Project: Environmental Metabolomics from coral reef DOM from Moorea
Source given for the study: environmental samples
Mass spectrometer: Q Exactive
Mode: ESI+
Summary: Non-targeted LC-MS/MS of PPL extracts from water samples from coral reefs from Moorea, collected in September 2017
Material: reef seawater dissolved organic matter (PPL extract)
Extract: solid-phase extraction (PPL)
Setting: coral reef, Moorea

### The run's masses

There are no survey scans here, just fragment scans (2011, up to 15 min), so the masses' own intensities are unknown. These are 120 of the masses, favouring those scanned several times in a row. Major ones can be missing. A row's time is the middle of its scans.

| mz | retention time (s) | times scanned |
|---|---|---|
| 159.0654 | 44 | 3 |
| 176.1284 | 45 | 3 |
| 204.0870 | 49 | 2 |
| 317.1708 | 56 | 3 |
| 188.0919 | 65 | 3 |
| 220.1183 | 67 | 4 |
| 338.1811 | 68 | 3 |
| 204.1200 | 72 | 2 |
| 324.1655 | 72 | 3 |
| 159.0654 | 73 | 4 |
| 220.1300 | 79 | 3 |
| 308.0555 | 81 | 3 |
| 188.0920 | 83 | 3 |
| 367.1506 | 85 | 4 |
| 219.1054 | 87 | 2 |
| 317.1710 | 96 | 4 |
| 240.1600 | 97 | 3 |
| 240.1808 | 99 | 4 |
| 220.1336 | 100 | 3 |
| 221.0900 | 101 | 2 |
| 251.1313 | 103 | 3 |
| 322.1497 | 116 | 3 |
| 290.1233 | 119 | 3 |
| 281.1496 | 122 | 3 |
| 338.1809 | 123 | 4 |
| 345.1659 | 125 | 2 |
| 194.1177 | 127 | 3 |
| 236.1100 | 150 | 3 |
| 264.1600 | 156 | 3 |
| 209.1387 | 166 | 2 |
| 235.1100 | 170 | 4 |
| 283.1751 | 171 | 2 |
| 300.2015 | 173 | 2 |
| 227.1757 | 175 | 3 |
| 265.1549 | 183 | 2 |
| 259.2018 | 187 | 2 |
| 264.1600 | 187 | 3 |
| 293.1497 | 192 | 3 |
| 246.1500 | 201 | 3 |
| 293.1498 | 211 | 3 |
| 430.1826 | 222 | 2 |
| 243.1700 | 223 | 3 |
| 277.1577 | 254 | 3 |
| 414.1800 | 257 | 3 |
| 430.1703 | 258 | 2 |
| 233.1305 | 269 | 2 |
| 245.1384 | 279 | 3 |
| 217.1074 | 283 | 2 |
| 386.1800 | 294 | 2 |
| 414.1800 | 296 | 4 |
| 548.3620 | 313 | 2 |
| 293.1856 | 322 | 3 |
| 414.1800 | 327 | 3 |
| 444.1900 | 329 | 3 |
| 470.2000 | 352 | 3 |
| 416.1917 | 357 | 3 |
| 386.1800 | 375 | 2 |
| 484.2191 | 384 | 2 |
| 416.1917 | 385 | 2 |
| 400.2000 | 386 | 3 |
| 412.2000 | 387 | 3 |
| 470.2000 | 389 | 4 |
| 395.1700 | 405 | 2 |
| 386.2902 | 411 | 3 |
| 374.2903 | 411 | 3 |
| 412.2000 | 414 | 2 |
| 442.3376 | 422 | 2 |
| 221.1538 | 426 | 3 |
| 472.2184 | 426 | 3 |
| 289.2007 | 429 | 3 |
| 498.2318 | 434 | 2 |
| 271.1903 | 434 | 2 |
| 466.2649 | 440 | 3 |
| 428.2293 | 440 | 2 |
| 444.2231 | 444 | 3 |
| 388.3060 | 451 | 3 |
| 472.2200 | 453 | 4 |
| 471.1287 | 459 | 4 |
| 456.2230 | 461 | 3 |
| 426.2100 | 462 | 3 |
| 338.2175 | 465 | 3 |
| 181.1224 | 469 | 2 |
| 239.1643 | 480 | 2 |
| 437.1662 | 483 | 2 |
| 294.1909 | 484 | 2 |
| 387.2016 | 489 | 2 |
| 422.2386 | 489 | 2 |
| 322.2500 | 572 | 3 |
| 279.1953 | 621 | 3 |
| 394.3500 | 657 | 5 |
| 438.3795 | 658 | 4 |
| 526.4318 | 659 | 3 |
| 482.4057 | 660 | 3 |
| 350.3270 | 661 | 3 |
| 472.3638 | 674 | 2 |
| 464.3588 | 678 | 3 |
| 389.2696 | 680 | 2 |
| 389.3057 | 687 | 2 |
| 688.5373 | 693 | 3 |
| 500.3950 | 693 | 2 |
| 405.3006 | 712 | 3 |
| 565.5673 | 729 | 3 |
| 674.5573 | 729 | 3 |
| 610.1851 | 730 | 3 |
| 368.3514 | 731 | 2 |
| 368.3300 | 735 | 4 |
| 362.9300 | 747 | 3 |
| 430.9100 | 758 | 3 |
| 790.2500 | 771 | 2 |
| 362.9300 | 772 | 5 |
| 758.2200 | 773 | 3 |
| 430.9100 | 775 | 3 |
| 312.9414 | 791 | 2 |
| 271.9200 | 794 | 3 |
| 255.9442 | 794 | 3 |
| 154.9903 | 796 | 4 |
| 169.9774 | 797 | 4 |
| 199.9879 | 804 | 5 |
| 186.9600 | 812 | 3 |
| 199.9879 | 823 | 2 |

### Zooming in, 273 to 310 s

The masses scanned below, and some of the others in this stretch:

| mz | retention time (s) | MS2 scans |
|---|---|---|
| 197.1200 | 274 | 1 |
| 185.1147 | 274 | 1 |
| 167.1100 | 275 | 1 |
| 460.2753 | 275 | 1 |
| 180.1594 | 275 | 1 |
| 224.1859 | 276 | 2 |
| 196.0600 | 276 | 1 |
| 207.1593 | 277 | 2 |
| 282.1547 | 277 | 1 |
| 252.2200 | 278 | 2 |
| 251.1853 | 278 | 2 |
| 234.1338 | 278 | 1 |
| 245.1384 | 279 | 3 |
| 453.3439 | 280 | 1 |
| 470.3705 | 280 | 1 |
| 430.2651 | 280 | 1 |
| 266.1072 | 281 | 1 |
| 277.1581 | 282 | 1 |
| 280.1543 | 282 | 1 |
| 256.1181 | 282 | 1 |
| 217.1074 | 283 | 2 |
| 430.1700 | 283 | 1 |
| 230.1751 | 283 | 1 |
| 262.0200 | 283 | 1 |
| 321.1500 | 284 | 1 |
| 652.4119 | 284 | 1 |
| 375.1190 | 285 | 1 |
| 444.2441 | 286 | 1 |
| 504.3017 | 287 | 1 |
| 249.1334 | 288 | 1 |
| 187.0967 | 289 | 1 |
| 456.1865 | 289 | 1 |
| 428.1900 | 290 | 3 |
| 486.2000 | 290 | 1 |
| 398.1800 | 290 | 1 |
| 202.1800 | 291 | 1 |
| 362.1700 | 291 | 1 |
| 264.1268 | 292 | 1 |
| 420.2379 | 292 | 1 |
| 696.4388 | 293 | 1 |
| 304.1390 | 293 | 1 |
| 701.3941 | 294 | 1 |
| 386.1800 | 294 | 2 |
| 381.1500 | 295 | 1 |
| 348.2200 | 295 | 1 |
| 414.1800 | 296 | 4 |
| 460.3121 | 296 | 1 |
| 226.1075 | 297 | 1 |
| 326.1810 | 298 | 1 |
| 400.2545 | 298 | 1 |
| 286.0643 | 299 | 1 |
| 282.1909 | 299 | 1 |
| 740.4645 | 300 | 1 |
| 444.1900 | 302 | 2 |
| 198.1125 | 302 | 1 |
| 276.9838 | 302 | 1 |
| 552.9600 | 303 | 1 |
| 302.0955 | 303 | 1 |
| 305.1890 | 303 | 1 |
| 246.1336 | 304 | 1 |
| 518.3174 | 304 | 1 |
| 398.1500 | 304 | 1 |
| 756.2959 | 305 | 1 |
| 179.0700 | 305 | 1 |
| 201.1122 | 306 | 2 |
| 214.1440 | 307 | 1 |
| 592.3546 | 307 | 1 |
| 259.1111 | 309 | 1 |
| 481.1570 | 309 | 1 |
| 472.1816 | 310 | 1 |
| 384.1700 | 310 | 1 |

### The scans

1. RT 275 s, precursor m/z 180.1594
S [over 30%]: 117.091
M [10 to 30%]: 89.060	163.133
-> [M+NH4]+ of C8H18O3; best candidate, uncertain: Diethylene glycol diethyl ether, CCOCCOCCOCC. Estimated probability 0.54.
Structure candidates for C8H18O3 [M+NH4]+, most likely first:
Diethylene glycol diethyl ether, CCOCCOCCOCC: 0.54
2,2-diethoxy-1-methoxypropane, CCOC(C)(COC)OCC: 0.11
1,1,2-triethoxyethane, CCOCC(OCC)OCC: 0.03
1,1-diethoxy-2-methoxypropane, CCOC(OCC)C(C)OC: 0.03
none of these: 0.29
Assigned peaks:
163.133 C8H19O3+ (loss of NH3)
117.091 C6H13O2+
89.060 C4H9O2+

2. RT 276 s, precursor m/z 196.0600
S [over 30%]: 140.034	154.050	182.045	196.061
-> Likely formula C9H9NO4 ([M+H]+, ion C9H10NO4+). Estimated probability 0.98. Class: Pyridines and derivatives.
Structure candidates for C9H9NO4 [M+H]+, most likely first:
COC(=O)c1cccc(C(=O)OC)n1: 0.20
none of these: 0.80
Assigned peaks:
196.061 C9H10NO4+ precursor
182.045 C8H8NO4+ (loss of CH2)
154.050 C7H8NO3+ (loss of C2H2O)
140.034 C6H6NO3+ (loss of C3H4O)

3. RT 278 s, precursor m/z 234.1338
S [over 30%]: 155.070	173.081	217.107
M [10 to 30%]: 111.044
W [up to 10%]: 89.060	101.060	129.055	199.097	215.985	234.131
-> Composition C10H20NO5+; not identified further. Estimated probability 1.00.
Assigned peaks:
234.131 C10H20NO5+ precursor
217.107 C10H17O5+ (loss of NH3)
199.097 C10H15O4+ (loss of H2O + NH3)
173.081 C8H13O4+ (loss of C2H7NO)
155.070 C8H11O3+
129.055 C6H9O3+
111.044 C6H7O2+
101.060 C5H9O2+
89.060 C4H9O2+

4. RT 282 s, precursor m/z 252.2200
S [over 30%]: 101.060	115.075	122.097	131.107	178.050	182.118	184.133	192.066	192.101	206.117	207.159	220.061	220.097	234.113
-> No confident match or formula.

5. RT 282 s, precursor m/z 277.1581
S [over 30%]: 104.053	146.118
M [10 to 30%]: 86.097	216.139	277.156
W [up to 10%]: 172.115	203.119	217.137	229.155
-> Likely formula C12H24N2O3S ([M+H]+, ion C12H25N2O3S+). Estimated probability 0.98. Class: Carboxylic acids and derivatives.
Assigned peaks:
277.156 C12H25N2O3S+ precursor
229.155 C11H21N2O3+ (loss of CH4S)
217.137 C10H21N2OS+ (loss of C2H4O2)
172.115 C9H18NS+
146.118 C7H16NO2+
104.053 C4H10NS+
86.097 C5H12N+

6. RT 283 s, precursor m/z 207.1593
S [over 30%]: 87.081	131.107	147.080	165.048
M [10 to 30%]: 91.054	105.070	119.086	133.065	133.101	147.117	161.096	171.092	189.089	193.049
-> Composition C10H23O4+; not identified further. A better scan would help confirm this.

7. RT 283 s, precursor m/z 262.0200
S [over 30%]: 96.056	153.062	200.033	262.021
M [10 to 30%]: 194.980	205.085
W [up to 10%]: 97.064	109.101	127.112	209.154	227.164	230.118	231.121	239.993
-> No annotation.

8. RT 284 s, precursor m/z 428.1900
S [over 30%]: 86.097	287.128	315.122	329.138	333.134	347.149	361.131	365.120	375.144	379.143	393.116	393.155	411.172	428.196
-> Fragments with one fitting formula: 86.097 C5H12N+. Commonly read as 86.097 (leucine or isoleucine immonium), though other structures fit.

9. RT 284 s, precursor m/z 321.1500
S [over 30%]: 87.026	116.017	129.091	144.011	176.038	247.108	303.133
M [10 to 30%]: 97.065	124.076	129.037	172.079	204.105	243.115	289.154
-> Fragments with one fitting formula: 129.091 C7H13O2+, 97.065 C6H9O+.

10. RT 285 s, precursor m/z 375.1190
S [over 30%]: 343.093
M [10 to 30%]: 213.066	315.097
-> Best formula C18H18N2O7 as [M+H]+; not identified further.
Assigned peaks:
343.093 C17H15N2O6+ (loss of CH4O)
315.097 C16H15N2O5+ (loss of C2H4O2)
213.066 C12H9N2O2+

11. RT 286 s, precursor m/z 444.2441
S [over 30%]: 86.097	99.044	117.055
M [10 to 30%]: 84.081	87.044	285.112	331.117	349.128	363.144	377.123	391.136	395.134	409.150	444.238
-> Composition C18H38NO11+; not identified further. Estimated probability 0.97. Class: Carboxylic acids and derivatives.
Assigned peaks:
117.055 C5H9O3+
99.044 C5H7O2+
87.044 C4H7O2+

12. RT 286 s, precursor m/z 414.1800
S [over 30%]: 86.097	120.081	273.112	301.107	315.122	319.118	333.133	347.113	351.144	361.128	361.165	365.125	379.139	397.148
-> Likely metal adduct ion. Estimated probability 0.74.

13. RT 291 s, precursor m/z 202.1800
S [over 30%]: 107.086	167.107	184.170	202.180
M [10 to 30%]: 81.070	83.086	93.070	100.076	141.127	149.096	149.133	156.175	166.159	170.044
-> Likely formula C11H23NO2 ([M+H]+, ion C11H24NO2+). Estimated probability 0.86.
Assigned peaks:
202.180 C11H24NO2+ precursor
184.170 C11H22NO+ (loss of H2O)
166.159 C11H20N+ (loss of 2 H2O)
156.175 C10H22N+ (loss of CH2O2)
149.133 C11H17+ (loss of 2 H2O + NH3)
141.127 C9H17O+ (loss of C2H7NO)
107.086 C8H11+
100.076 C5H10NO+
93.070 C7H9+
83.086 C6H11+
81.070 C6H9+

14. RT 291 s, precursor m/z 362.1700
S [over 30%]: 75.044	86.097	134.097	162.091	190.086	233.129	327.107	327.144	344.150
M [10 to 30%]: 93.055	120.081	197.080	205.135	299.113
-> Fragments with one fitting formula: 134.097 C9H12N+, 120.081 C8H10N+, 93.055 C3H9O3+, 86.097 C5H12N+, 75.044 C3H7O2+. Commonly read as 120.081 (phenylalanine immonium), 86.097 (leucine or isoleucine immonium), though other structures fit.

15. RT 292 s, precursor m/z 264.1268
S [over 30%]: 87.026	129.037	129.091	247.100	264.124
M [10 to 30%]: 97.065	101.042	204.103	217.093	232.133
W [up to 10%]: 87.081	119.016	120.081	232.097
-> Ion formula probably C11H22NO4S+. Estimated probability 0.84.
Assigned peaks:
264.124 C11H22NO4S+ precursor
247.100 C11H19O4S+ (loss of NH3)
129.091 C7H13O2+
129.037 C6H9OS+
120.081 C8H10N+
119.016 C4H7O2S+
101.042 C5H9S+
97.065 C6H9O+
87.081 C5H11O+
87.026 C4H7S+

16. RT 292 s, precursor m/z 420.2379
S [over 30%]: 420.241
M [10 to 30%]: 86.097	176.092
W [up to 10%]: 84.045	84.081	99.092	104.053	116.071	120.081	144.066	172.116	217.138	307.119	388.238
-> Fragments with one fitting formula: 144.066 C6H10NO3+, 120.081 C8H10N+, 116.071 C5H10NO2+, 99.092 C5H11N2+, 86.097 C5H12N+, 84.081 C5H10N+, 84.045 C4H6NO+. Commonly read as 120.081 (phenylalanine immonium), 86.097 (leucine or isoleucine immonium), 84.081 (lysine or pipecolate immonium), though other structures fit.

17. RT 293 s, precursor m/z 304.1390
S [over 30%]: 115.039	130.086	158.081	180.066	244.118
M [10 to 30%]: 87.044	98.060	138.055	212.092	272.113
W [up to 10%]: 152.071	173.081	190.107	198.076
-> Likely formula C13H21NO7 ([M+H]+, ion C13H22NO7+). Estimated probability 0.98. Class: Carboxylic acids and derivatives.
Assigned peaks:
272.113 C12H18NO6+ (loss of CH4O)
244.118 C11H18NO5+ (loss of C2H4O2)
212.092 C10H14NO4+ (loss of C3H8O3)
198.076 C9H12NO4+
190.107 C8H16NO4+
173.081 C8H13O4+
158.081 C7H12NO3+
152.071 C8H10NO2+
138.055 C7H8NO2+
130.086 C6H12NO2+
115.039 C5H7O3+
98.060 C5H8NO+
87.044 C4H7O2+

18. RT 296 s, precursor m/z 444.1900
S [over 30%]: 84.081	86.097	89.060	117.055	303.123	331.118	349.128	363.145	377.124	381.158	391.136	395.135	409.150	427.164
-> Losses from the precursor: NH3 to 427.164. Fragments with one fitting formula: 117.055 C5H9O3+, 89.060 C4H9O2+, 86.097 C5H12N+, 84.081 C5H10N+. Commonly read as 89.060 (polyethylene glycol unit), 86.097 (leucine or isoleucine immonium), 84.081 (lysine or pipecolate immonium), though other structures fit.

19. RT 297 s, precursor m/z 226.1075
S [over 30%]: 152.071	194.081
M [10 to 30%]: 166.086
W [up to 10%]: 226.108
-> Likely formula C11H15NO4 ([M+H]+, ion C11H16NO4+). Estimated probability 0.91.
Assigned peaks:
226.108 C11H16NO4+ precursor
194.081 C10H12NO3+ (loss of CH4O)
166.086 C9H12NO2+ (loss of C2H4O2)
152.071 C8H10NO2+ (loss of C3H6O2)

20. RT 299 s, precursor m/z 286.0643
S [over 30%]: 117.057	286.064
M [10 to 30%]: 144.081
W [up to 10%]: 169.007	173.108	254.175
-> Ranked ion formulas (unconfirmed): C14H12N3O2S+ 0.79. If right, neutral C14H11N3O2S, [M+H]+. If C14H12N3O2S+: assigned product ions: 169.007 C6H5N2O2S+, 144.081 C10H10N+.

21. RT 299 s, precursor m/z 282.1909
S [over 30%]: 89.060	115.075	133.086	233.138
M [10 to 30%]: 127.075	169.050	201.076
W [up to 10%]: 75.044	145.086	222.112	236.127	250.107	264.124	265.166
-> Likely formula C12H24O6 ([M+NH4]+, ion C12H28NO6+). Estimated probability 0.97.
Assigned peaks:
233.138 C11H21O5+
145.086 C7H13O3+
133.086 C6H13O3+
127.075 C7H11O2+
115.075 C6H11O2+
89.060 C4H9O2+
75.044 C3H7O2+

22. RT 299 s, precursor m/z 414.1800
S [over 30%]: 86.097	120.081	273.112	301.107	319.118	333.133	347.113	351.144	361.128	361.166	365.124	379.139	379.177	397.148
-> Likely metal adduct ion. Estimated probability 0.74.

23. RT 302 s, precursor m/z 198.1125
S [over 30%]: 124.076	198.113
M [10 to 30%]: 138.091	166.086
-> Likely formula C10H15NO3 ([M+H]+, ion C10H16NO3+). Estimated probability 0.73.
Assigned peaks:
198.113 C10H16NO3+ precursor
166.086 C9H12NO2+ (loss of CH4O)
138.091 C8H12NO+ (loss of C2H4O2)
124.076 C7H10NO+ (loss of C3H6O2)

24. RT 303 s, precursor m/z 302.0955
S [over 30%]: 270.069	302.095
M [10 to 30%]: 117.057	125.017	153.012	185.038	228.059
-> Likely formula C15H15N3O2S ([M+H]+, ion C15H16N3O2S+). Estimated probability 0.96.
Assigned peaks:
302.095 C15H16N3O2S+ precursor
270.069 C14H12N3OS+ (loss of CH4O)
228.059 C12H10N3S+ (loss of C3H6O2)
185.038 C7H9N2O2S+
153.012 C6H5N2OS+
125.017 C5H5N2S+
117.057 C8H7N+•

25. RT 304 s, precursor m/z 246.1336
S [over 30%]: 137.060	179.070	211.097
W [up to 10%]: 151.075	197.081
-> Likely formula C11H16O5 ([M+NH4]+, ion C11H20NO5+). Estimated probability 0.99.
Assigned peaks:
211.097 C11H15O4+ (loss of H2O + NH3)
197.081 C10H13O4+
179.070 C10H11O3+
151.075 C9H11O2+
137.060 C8H9O2+

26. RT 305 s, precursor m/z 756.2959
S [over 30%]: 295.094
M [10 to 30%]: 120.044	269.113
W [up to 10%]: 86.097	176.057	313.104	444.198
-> Fragments with one fitting formula: 86.097 C5H12N+.

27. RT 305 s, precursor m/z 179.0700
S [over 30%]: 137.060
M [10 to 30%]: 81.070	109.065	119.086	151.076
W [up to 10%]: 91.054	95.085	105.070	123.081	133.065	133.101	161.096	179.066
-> Composition C10H11O3+; not identified further. Estimated probability 1.00.
Assigned peaks:
151.076 C9H11O2+ (loss of CO)
137.060 C8H9O2+ (loss of C2H2O)
133.065 C9H9O+ (loss of CH2O2)
123.081 C8H11O+ (loss of C2O2)
109.065 C7H9O+ (loss of C3H2O2)
105.070 C8H9+ (loss of C2H2O3)
95.085 C7H11+ (loss of C3O3)
91.054 C7H7+ (loss of C3H4O3)
81.070 C6H9+ (loss of C4H2O3)

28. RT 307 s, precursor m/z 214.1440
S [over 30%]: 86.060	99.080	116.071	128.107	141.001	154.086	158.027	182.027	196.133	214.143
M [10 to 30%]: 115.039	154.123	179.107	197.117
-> Likely formula C11H19NO3 ([M+H]+, ion C11H20NO3+). Estimated probability 0.86.
Assigned peaks:
214.143 C11H20NO3+ precursor
197.117 C11H17O3+ (loss of NH3)
196.133 C11H18NO2+ (loss of H2O)
179.107 C11H15O2+ (loss of H2O + NH3)
154.123 C9H16NO+ (loss of C2H4O2)
154.086 C8H12NO2+ (loss of C3H8O)
128.107 C7H14NO+ (loss of C4H6O2)
116.071 C5H10NO2+ (loss of C6H10O)
115.039 C5H7O3+ (loss of C6H13N)
99.080 C6H11O+
86.060 C4H8NO+

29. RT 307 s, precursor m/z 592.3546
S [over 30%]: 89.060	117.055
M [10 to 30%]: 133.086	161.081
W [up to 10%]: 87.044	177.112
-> [M+NH4]+ of C25H50O14, probably COC(=O)COCCOCCOCCOCCOCCOCCOCCOCCOCCOCCOCCO. Estimated probability 0.74. Class: Carboxylic acids and derivatives.
Structure candidates for C25H50O14 [M+NH4]+, most likely first:
COC(=O)COCCOCCOCCOCCOCCOCCOCCOCCOCCOCCOCCO: 0.74
none of these: 0.26
Assigned peaks:
177.112 C8H17O4+
161.081 C7H13O4+
133.086 C6H13O3+
117.055 C5H9O3+
89.060 C4H9O2+
87.044 C4H7O2+

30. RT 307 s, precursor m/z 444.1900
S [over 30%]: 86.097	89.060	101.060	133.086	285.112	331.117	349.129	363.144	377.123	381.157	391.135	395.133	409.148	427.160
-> Fragments with one fitting formula: 133.086 C6H13O3+, 101.060 C5H9O2+, 89.060 C4H9O2+, 86.097 C5H12N+. Commonly read as 133.086 (polyethylene glycol unit), 89.060 (polyethylene glycol unit), 86.097 (leucine or isoleucine immonium), though other structures fit.

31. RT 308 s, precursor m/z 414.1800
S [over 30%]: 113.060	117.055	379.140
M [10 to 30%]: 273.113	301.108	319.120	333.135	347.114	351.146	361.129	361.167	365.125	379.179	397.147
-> Likely metal adduct ion. Estimated probability 0.67.

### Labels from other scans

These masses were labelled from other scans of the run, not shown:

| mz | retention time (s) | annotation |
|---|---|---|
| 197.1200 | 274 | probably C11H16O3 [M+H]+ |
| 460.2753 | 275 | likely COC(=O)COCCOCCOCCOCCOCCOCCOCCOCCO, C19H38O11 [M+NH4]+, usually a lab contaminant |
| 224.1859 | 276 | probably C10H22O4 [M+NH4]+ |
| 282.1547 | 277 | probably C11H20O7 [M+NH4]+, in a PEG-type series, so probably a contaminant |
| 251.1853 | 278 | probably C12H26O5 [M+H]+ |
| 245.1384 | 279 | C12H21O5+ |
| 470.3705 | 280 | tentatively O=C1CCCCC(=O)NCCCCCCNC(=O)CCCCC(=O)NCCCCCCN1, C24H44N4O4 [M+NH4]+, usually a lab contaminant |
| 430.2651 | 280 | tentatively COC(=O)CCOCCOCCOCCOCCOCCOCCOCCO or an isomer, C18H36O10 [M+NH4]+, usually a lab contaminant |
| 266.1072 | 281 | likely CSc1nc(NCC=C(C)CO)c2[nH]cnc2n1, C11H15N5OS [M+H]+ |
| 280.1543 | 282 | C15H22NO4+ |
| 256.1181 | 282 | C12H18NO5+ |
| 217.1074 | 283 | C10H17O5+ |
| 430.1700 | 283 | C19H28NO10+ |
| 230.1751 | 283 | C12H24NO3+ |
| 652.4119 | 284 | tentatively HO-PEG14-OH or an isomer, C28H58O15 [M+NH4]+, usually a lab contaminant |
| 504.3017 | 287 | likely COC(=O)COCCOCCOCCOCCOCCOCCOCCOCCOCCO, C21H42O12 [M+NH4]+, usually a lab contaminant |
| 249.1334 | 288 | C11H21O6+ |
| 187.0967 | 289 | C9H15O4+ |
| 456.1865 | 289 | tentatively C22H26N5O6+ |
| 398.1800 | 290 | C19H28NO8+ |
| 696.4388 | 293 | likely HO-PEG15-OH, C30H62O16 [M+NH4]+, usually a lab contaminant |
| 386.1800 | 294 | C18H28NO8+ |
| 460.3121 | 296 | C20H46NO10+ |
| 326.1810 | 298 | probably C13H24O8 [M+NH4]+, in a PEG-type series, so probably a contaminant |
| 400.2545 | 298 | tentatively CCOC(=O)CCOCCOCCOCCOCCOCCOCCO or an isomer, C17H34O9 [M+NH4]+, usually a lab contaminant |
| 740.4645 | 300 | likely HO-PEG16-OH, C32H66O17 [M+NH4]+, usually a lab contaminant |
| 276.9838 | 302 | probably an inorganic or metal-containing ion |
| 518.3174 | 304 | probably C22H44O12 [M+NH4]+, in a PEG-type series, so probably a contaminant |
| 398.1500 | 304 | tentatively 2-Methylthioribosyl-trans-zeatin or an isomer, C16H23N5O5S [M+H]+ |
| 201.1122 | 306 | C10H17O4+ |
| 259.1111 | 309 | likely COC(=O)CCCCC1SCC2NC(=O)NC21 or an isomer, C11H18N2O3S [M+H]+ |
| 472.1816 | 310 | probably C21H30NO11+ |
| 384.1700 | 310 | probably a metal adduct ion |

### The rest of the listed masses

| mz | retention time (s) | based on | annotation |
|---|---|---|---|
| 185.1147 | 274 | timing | probably [M+Na]+ of the molecule that gives 180.1594 (tentatively Diethylene glycol diethyl ether), usually a lab contaminant |
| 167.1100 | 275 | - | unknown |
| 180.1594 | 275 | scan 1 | tentatively Diethylene glycol diethyl ether, C8H18O3 [M+NH4]+, usually a lab contaminant |
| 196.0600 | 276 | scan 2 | probably C9H9NO4 [M+H]+ |
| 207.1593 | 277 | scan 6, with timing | probably [M+H]+ of the molecule that gives 224.1859 (C10H22O4) |
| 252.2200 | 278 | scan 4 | unknown |
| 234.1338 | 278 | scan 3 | C10H20NO5+ |
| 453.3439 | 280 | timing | probably [M+H]+ of the molecule that gives 470.3705 (tentatively O=C1CCCCC(=O)NCCCCCCNC(=O)CCCCC(=O)NCCCCCCN1), usually a lab contaminant |
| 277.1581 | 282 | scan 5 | probably C12H24N2O3S [M+H]+ |
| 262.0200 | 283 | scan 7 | unknown |
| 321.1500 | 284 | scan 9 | unknown |
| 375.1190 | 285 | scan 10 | probably C18H18N2O7 [M+H]+ |
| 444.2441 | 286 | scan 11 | C18H38NO11+ |
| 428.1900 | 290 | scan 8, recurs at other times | unknown (perhaps background, or a peak's tail) |
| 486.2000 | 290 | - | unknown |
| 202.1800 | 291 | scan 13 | probably C11H23NO2 [M+H]+ |
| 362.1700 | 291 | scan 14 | unknown |
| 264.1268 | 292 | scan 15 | tentatively C11H22NO4S+ |
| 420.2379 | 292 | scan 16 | unknown |
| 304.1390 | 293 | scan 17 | probably C13H21NO7 [M+H]+ |
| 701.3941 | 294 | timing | probably [M+Na]+ of the molecule that gives 696.4388 (likely HO-PEG15-OH), usually a lab contaminant |
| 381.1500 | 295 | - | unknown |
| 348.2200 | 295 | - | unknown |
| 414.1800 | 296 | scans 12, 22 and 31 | probably a metal adduct ion |
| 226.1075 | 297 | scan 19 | probably C11H15NO4 [M+H]+ |
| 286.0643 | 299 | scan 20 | unknown |
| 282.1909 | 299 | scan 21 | probably C12H24O6 [M+NH4]+, in a PEG-type series, so probably a contaminant |
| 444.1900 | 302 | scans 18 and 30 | unknown |
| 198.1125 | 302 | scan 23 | probably C10H15NO3 [M+H]+ |
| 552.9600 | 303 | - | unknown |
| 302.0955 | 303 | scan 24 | probably C15H15N3O2S [M+H]+ |
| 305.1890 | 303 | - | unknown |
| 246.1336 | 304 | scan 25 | probably C11H16O5 [M+NH4]+ |
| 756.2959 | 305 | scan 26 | unknown |
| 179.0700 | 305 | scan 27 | C10H11O3+ |
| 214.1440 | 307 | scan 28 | probably C11H19NO3 [M+H]+ |
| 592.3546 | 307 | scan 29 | likely COC(=O)COCCOCCOCCOCCOCCOCCOCCOCCOCCOCCOCCO, C25H50O14 [M+NH4]+, usually a lab contaminant |
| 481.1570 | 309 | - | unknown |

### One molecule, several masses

- At 275 s, 2 masses probably come from one molecule, tentatively Diethylene glycol diethyl ether (C8H18O3), usually a lab contaminant: 180.1594 [M+NH4]+ and 185.1147 [M+Na]+.
- At 276 s, 2 masses probably come from one molecule, C10H22O4: 224.1859 [M+NH4]+ and 207.1593 [M+H]+.
- At 280 s, 2 masses probably come from one molecule, tentatively O=C1CCCCC(=O)NCCCCCCNC(=O)CCCCC(=O)NCCCCCCN1 (C24H44N4O4), usually a lab contaminant: 470.3705 [M+NH4]+ and 453.3439 [M+H]+.
- At 293 s, 2 masses probably come from one molecule, likely HO-PEG15-OH (C30H62O16), usually a lab contaminant: 696.4388 [M+NH4]+ and 701.3941 [M+Na]+.